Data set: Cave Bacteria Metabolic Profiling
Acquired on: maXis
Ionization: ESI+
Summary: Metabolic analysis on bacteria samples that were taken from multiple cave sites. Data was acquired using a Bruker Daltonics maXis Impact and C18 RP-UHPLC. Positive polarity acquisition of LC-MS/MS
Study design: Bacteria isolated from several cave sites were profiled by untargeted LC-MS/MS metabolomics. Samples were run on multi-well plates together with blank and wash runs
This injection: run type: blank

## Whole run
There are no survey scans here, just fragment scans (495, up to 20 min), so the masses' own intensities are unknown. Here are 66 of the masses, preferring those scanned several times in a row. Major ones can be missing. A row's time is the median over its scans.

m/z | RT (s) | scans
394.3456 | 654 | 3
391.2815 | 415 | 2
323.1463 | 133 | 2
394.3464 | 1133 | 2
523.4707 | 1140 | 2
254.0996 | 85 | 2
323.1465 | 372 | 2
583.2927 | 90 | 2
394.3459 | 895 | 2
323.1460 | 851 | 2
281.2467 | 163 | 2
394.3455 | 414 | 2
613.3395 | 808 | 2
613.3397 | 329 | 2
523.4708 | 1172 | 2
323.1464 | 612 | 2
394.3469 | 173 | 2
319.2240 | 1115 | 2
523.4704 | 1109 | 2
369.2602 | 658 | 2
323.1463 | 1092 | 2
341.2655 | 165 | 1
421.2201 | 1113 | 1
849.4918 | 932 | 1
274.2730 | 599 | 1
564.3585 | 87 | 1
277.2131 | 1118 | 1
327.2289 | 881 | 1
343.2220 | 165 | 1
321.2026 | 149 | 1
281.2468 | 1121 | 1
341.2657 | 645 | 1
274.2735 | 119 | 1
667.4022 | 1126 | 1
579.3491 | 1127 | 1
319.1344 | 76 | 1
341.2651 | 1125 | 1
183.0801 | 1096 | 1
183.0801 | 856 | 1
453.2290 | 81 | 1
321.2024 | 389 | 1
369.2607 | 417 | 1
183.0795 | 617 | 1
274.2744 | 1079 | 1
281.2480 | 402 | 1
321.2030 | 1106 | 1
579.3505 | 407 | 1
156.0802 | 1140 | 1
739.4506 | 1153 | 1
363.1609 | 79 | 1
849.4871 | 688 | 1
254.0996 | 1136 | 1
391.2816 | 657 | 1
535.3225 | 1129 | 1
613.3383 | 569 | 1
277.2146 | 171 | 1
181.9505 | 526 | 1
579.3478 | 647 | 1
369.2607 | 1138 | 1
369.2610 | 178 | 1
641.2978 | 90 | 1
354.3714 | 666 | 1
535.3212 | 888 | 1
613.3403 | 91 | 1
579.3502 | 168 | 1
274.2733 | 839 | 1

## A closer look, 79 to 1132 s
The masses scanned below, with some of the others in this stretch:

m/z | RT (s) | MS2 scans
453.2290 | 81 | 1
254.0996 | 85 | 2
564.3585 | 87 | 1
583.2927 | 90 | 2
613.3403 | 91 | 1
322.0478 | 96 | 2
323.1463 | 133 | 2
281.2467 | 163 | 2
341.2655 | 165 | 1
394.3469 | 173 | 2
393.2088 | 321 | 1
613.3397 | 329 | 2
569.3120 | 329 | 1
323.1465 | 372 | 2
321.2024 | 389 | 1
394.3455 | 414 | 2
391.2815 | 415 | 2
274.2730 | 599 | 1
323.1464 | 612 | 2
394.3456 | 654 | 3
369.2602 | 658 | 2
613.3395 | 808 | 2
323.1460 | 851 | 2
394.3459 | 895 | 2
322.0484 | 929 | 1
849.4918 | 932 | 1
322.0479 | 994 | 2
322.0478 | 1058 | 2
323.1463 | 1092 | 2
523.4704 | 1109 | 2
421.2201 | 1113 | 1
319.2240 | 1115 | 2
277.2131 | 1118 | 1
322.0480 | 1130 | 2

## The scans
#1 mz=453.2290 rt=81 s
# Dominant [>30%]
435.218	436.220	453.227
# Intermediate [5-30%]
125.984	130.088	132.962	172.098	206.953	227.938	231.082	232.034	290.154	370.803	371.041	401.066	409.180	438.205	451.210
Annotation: Neutral losses: H2O to 435.218. Fragments with one fitting formula: 130.088 C6H12NO2+. No formula scored well. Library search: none.

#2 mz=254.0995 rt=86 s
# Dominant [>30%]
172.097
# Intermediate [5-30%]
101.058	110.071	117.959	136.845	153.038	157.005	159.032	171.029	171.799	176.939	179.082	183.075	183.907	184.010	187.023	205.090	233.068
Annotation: Ion formula probably C10H17NNaO5+. Estimated probability 0.58.
Assigned peaks:
- 101.058 = C5H9O2+
- 171.029 = C7H7O5+
- 172.097 = C8H14NO3+ (C2H3NaO2 lost)
Ranked candidates for C10H17NO5 [M+Na]+:
- 2-[acetyl(2-acetyloxyethyl)amino]ethyl acetate, CC(=O)OCCN(CCOC(C)=O)C(C)=O (0.38)
- not listed (0.62)

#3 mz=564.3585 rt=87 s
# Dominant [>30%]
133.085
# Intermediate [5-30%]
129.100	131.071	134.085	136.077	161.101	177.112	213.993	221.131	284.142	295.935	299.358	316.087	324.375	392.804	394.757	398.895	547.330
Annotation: Likely dodecaethylene glycol, OCCOCCOCCOCCOCCOCCOCCOCCOCCOCCOCCOCCO (C24H50O13, [M+NH4]+).

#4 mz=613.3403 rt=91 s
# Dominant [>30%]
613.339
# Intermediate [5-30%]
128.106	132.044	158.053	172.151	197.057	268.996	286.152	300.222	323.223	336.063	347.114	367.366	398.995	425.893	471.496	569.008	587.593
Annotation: Ion formula probably C26H54NaO14+. This ion alone may not settle the call. Some main peaks are unassigned, so the spectrum may be mixed.

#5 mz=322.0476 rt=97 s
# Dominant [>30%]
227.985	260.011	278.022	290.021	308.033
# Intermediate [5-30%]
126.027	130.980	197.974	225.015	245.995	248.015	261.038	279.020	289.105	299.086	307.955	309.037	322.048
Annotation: Neutral losses: CH4O to 290.021. Formula candidates: C13H12N3O5S+, score 0.12. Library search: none.

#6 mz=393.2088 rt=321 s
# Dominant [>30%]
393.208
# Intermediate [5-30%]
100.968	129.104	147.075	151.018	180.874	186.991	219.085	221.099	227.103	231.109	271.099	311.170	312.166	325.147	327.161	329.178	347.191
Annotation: Neutral losses: C5H8 to 325.147. Fragments with one fitting formula: 147.075 C5H11N2O3+. No formula scored well. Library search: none.

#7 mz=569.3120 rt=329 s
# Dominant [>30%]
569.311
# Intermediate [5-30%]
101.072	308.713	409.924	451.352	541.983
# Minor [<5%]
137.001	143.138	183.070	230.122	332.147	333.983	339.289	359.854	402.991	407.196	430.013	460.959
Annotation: Ion formula probably C24H50NaO13+. This ion alone may not settle the call.

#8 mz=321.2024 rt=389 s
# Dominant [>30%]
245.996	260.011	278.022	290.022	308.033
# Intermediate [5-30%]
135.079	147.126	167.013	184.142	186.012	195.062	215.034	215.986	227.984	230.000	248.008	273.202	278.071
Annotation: Neutral losses: CH4S to 273.202. Fragments with one fitting formula: 147.126 C5H15N4O+. No formula scored well. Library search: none.

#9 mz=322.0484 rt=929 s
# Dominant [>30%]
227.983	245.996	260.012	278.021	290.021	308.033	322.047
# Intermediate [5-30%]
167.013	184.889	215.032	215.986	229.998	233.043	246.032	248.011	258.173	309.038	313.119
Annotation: Neutral losses: CH4O to 290.021. Formula candidates: C13H12N3O5S+, score 0.48. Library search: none.

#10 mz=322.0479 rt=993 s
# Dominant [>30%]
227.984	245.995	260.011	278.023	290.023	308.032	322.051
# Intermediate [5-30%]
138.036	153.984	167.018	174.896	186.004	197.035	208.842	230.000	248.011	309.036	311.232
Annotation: Neutral losses: CH4O to 290.023. Formula candidates: C13H12N3O5S+, score 0.32. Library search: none.

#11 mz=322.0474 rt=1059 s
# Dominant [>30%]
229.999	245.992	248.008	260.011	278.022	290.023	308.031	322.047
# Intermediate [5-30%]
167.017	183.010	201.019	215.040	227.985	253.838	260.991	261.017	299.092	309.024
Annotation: Neutral losses: CH4O to 290.023. No formula scored well. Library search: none.

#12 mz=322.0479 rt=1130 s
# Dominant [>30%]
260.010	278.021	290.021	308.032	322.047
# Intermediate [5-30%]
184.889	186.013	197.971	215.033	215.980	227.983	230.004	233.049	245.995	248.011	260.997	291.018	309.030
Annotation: Neutral losses: CH4O to 290.021. Formula candidates: C13H12N3O5S+, score 0.35. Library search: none.

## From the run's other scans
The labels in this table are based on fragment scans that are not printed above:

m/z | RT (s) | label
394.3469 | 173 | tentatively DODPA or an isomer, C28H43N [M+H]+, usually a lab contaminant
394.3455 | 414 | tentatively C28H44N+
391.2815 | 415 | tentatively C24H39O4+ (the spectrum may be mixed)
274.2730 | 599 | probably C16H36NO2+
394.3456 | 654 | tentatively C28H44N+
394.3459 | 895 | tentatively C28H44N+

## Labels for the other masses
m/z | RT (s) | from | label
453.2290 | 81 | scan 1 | unknown
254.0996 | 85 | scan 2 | tentatively C10H17NNaO5+
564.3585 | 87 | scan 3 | likely dodecaethylene glycol, C24H50O13 [M+NH4]+, usually a lab contaminant
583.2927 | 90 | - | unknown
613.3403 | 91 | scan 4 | tentatively C26H54NaO14+ (the spectrum may be mixed)
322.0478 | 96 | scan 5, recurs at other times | unknown (perhaps background, or a peak's tail)
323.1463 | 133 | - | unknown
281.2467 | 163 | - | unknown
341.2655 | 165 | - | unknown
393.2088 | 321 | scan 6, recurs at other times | unknown (perhaps background, or a peak's tail)
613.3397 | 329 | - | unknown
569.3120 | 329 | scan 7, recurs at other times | tentatively C24H50NaO13+ (perhaps background, or a peak's tail)
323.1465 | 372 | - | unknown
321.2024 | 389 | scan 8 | unknown
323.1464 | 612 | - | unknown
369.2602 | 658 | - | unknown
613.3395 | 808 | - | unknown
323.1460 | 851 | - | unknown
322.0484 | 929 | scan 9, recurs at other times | unknown (perhaps background, or a peak's tail)
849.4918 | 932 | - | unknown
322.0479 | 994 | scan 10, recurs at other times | unknown (perhaps background, or a peak's tail)
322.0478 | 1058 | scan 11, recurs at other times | unknown (perhaps background, or a peak's tail)
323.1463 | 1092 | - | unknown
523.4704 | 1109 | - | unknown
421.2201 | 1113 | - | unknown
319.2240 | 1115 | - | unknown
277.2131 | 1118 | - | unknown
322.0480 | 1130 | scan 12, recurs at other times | unknown (perhaps background, or a peak's tail)